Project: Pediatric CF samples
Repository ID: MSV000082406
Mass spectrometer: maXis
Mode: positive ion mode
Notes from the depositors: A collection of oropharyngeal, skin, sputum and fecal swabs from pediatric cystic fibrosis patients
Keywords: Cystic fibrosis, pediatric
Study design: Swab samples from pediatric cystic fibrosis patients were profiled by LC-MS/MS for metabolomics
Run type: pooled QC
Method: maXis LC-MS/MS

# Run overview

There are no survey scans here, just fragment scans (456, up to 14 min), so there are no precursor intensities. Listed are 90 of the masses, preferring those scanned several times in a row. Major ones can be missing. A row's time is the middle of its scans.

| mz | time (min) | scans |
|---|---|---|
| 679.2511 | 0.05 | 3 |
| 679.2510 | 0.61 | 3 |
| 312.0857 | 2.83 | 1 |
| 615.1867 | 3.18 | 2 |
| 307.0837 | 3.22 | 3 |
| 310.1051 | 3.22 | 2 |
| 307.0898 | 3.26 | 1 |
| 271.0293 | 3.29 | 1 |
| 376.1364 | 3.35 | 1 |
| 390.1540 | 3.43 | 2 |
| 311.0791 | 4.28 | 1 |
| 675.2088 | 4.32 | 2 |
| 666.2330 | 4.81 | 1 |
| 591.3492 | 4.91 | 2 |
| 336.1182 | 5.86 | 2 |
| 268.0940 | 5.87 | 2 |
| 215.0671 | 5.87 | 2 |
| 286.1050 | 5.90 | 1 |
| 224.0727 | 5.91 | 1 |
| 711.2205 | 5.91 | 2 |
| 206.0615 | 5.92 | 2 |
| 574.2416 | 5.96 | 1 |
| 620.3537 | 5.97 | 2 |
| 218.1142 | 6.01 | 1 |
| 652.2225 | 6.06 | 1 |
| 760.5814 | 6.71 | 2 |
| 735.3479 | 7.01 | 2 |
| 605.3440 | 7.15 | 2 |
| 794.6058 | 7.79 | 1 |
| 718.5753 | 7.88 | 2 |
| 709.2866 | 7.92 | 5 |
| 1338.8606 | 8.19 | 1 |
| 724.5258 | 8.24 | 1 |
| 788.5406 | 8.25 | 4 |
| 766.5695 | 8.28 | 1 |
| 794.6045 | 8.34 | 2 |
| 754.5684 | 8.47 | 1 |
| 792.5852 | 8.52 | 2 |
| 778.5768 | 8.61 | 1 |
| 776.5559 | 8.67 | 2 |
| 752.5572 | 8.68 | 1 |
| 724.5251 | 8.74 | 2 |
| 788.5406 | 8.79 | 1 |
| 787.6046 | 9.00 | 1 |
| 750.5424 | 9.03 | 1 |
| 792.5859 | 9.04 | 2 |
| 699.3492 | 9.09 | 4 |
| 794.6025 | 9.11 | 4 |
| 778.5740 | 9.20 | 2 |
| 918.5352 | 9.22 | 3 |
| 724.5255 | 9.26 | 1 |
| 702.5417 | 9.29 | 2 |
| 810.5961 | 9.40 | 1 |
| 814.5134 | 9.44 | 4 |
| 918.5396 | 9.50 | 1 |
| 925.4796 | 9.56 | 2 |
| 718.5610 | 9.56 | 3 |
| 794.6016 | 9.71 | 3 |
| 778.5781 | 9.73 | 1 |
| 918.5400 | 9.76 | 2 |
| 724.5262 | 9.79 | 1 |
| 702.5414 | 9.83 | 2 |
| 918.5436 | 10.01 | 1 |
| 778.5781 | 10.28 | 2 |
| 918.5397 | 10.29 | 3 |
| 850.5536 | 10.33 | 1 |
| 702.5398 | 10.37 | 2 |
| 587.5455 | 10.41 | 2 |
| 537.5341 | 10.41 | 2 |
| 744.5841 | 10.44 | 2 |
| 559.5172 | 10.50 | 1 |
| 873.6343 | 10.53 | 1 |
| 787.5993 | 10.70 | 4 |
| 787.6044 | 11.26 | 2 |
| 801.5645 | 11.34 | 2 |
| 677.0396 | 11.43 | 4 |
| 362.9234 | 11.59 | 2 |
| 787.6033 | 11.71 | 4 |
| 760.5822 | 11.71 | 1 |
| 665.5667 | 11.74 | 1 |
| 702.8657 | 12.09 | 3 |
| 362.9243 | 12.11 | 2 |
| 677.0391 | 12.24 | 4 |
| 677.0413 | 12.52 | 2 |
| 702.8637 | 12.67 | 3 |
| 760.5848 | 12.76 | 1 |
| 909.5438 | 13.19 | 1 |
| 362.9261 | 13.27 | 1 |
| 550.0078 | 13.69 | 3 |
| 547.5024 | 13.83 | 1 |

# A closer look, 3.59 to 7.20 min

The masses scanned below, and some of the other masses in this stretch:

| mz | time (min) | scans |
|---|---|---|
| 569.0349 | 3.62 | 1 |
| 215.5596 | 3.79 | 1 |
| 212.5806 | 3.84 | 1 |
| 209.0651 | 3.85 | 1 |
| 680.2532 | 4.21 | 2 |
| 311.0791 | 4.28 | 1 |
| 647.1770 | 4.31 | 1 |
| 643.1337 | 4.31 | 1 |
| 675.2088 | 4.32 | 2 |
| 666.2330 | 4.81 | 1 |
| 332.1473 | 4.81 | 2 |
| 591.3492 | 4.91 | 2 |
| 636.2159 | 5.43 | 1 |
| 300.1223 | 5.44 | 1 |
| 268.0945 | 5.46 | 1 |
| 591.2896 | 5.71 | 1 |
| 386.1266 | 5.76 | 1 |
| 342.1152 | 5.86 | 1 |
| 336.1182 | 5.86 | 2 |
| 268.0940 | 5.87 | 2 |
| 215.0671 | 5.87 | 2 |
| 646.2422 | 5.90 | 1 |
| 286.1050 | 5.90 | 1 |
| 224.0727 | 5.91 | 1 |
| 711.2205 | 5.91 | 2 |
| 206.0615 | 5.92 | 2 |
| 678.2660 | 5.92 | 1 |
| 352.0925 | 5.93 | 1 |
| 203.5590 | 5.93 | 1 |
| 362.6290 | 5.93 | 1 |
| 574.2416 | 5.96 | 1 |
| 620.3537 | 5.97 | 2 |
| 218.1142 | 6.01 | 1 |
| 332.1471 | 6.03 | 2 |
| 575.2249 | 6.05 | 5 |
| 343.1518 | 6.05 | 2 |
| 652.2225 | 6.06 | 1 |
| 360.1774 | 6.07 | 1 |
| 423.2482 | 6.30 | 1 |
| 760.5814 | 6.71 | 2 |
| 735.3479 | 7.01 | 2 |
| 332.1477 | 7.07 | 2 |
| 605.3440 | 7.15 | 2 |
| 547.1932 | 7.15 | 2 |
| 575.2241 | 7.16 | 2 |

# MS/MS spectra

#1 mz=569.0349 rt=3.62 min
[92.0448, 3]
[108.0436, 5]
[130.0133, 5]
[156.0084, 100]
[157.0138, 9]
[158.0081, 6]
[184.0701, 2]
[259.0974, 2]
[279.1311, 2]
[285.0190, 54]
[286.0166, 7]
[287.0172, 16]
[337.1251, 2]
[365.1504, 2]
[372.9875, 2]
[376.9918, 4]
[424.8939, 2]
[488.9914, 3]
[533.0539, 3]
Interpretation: The ion is C20H19Cl2N8O4S2+.
Fragment ions: m/z 108.0436 C6H6NO+ | m/z 130.0133 C4H4NO4+ | m/z 158.0081 C6H8NS2+

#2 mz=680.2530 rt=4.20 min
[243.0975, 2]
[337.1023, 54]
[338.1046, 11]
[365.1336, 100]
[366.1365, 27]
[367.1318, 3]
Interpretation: Tentative formulas, best first: C30H43NNaO15+ 0.13.

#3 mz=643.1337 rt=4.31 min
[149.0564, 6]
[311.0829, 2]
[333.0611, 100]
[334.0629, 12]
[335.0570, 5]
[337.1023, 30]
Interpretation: The ion is C24H28N8NaO8S2+.

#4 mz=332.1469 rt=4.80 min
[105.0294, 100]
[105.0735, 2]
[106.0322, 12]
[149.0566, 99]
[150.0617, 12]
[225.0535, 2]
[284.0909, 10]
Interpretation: Best ion formula, uncertain: C18H22NO5+. A better scan would help confirm this. Much of the strong signal is not assigned to this ion.

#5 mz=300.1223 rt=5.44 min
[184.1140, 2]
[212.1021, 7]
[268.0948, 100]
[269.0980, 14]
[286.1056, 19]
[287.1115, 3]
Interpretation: Ion C17H18NO4+, likely [M+H]+ of C17H17NO4; structure open. Class: Coumarins and derivatives.
Fragment ions: m/z 268.0948 C16H14NO3+ loss of CH4O | m/z 286.1056 C16H16NO4+ loss of CH2
Candidates for C17H17NO4 [M+H]+, with the chance of each: 20% COC(=O)c1cc2cc3c4c(c2oc1=O)CCCN4CCC3 (in silico) | 80% other

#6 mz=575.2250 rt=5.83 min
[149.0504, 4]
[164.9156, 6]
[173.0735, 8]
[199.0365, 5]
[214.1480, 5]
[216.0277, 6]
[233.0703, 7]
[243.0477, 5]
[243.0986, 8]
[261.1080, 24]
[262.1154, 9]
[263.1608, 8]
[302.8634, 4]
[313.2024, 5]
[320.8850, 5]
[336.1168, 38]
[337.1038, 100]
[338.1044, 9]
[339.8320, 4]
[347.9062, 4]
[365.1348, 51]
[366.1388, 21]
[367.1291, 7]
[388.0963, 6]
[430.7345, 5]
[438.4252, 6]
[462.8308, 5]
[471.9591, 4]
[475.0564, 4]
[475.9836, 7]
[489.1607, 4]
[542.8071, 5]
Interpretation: Ion C31H36NaO9+, likely [M+Na]+ of C31H36O9; structure open. A better scan would help confirm this.
Fragment ions: m/z 199.0365 C10H8NaO3+ | m/z 243.0477 C8H12NaO7+ | m/z 243.0986 C13H16NaO3+ | m/z 261.1080 C13H18NaO4+ | m/z 263.1608 C14H24NaO3+ | m/z 336.1168 C15H21NaO7+• | m/z 365.1348 C20H22NaO5+ | m/z 367.1291 C23H20NaO3+

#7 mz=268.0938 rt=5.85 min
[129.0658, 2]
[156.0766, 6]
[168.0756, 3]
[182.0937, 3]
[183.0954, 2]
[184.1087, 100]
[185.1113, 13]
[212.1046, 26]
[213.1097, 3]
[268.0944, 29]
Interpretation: Tentative formulas, best first: C9H19NO6P+ 0.16.

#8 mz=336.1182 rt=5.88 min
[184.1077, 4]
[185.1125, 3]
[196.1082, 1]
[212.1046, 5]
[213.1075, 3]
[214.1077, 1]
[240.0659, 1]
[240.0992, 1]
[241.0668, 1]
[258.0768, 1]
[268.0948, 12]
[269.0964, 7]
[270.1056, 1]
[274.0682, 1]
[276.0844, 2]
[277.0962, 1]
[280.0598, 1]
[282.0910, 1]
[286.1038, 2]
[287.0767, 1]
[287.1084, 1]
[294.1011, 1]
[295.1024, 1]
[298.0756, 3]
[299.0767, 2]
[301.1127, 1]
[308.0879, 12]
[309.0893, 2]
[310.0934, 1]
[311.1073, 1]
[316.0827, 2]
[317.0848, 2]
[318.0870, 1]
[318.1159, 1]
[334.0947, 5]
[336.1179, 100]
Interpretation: Best ion formula, uncertain: C18H19NNaO4+. This ion alone may not settle the call.

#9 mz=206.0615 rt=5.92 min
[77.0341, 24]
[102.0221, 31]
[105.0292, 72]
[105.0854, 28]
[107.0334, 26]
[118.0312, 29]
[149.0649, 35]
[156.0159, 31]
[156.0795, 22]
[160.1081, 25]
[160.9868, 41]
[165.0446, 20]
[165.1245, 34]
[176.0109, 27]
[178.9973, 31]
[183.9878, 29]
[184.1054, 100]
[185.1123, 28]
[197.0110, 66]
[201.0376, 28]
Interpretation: Fragments with one fitting formula: 156.0795 C11H10N+, 107.0334 C3H7O4+.

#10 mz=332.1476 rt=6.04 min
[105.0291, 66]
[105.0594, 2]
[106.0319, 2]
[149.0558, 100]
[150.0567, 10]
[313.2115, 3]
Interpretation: The ion is C18H22NO5+. A better scan would help confirm this. Much of the strong signal is not assigned to this ion.

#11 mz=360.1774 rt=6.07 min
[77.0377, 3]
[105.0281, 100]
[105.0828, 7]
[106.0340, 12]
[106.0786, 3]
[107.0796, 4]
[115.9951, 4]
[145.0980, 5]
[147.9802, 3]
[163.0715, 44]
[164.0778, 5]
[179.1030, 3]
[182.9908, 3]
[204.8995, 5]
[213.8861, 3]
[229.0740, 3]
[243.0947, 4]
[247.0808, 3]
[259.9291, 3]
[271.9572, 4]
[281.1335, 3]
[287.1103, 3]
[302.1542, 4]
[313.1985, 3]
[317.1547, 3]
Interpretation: The ion is C20H26NO5+. A better scan would help confirm this. Much of the strong signal is not assigned to this ion.

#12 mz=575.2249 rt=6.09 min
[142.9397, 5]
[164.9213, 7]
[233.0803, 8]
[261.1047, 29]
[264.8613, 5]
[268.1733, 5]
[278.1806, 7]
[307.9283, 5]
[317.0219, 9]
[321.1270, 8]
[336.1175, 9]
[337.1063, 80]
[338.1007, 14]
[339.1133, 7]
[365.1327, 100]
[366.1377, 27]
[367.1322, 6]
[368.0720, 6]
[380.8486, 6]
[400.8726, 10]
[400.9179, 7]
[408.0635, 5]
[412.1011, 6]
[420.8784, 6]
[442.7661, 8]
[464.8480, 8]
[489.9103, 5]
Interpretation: Best ion formula, uncertain: C31H36NaO9+. A better scan would help confirm this.

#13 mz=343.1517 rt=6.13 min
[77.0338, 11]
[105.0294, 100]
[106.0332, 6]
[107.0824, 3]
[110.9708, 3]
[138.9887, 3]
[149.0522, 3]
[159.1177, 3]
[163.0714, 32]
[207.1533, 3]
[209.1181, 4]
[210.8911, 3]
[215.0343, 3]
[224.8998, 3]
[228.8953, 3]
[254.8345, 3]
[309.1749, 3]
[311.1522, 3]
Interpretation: The ion is C20H23O5+. Much of the strong signal is not assigned to this ion.

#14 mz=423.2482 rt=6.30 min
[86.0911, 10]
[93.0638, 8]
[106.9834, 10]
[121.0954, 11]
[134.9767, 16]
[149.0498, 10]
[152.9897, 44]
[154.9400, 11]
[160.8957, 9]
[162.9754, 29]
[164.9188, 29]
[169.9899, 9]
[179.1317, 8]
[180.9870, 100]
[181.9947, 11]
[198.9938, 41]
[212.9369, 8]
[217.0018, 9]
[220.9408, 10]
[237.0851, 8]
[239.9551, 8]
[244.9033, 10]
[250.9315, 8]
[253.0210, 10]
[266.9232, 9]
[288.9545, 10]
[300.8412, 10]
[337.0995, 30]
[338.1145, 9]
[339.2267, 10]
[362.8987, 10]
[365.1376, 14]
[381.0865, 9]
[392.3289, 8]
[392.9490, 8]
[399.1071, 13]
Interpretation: Best ion formula, uncertain: C20H40O7P+. Much of the strong signal is not assigned to this ion.

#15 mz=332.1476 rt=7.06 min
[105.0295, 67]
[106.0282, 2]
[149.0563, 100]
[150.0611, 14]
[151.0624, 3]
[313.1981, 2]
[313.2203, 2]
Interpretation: The ion is C18H22NO5+. This ion alone may not settle the call. Much of the strong signal is not assigned to this ion.

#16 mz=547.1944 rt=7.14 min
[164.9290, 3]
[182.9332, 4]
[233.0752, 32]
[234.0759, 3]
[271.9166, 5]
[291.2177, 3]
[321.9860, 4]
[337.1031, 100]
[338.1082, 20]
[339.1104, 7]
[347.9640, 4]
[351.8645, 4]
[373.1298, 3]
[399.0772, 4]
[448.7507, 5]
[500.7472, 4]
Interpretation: Tentative formulas, best first: C23H35N2O11S+ 0.16.

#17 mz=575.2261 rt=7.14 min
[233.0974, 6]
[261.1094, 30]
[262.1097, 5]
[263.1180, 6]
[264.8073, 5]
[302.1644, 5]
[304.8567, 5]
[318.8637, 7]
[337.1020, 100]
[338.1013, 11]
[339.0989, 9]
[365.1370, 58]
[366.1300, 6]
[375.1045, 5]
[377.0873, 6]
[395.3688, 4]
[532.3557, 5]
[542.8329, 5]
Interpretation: Ion C31H36NaO9+, likely [M+Na]+ of C31H36O9; structure open. A better scan would help confirm this.
Fragment ions: m/z 261.1094 C13H18NaO4+ | m/z 339.0989 C21H16NaO3+ | m/z 365.1370 C22H21O5+ | m/z 377.0873 C18H17O9+

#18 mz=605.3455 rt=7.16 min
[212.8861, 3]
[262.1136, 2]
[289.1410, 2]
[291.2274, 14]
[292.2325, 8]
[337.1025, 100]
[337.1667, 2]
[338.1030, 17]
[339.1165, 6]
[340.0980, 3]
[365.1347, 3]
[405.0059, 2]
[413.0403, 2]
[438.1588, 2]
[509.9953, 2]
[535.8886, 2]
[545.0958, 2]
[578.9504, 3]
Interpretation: Not annotated.

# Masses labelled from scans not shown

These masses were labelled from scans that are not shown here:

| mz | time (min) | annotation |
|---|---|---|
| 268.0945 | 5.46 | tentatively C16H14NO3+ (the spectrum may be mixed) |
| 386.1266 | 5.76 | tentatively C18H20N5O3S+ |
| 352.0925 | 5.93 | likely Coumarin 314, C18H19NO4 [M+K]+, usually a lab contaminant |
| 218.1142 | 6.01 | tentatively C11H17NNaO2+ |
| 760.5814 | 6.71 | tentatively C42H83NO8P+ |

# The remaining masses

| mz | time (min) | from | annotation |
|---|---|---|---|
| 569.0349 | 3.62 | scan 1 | C20H19Cl2N8O4S2+ |
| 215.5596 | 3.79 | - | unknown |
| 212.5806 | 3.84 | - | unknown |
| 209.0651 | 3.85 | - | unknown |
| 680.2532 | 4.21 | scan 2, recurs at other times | unknown (perhaps background, or a peak's tail) |
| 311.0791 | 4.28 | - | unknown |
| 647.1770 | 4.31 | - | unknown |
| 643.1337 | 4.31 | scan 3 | C24H28N8NaO8S2+ |
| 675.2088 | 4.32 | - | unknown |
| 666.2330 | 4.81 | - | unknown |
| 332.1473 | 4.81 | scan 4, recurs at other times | tentatively C18H22NO5+ (the spectrum may be mixed) (perhaps background, or a peak's tail) |
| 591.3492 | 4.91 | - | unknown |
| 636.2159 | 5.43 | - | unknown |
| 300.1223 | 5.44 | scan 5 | probably C17H17NO4 [M+H]+ |
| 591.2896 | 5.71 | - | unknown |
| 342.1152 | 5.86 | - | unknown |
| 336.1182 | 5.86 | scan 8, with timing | probably [M+Na]+ of the molecule that gives 352.0925 (likely Coumarin 314), usually a lab contaminant |
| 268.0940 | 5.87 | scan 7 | unknown |
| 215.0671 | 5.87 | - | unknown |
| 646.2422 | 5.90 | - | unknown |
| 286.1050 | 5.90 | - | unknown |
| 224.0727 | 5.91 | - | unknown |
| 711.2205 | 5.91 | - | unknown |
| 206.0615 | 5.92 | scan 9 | unknown |
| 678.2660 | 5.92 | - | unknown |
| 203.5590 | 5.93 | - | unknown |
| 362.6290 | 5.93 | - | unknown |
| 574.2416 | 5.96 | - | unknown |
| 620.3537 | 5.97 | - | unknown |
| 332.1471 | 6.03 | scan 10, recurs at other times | probably C18H22NO5+ (the spectrum may be mixed) (perhaps background, or a peak's tail) |
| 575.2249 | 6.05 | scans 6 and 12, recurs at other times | probably C31H36O9 [M+Na]+ (perhaps background, or a peak's tail) |
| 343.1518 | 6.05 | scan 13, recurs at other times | probably C20H23O5+ (the spectrum may be mixed) (perhaps background, or a peak's tail) |
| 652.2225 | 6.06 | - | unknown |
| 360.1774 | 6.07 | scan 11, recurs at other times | probably C20H26NO5+ (the spectrum may be mixed) (perhaps background, or a peak's tail) |
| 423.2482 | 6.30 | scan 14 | tentatively C20H40O7P+ (the spectrum may be mixed) |
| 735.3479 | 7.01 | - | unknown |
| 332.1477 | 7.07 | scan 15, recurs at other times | probably C18H22NO5+ (the spectrum may be mixed) (perhaps background, or a peak's tail) |
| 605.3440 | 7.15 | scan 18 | unknown |
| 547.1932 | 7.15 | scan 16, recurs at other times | unknown (perhaps background, or a peak's tail) |
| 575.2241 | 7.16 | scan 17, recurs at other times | probably C31H36O9 [M+Na]+ (perhaps background, or a peak's tail) |

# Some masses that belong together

- At 5.93 min, 2 masses probably come from one molecule, likely Coumarin 314 (C18H19NO4), usually a lab contaminant: 352.0925 [M+K]+ and 336.1182 [M+Na]+.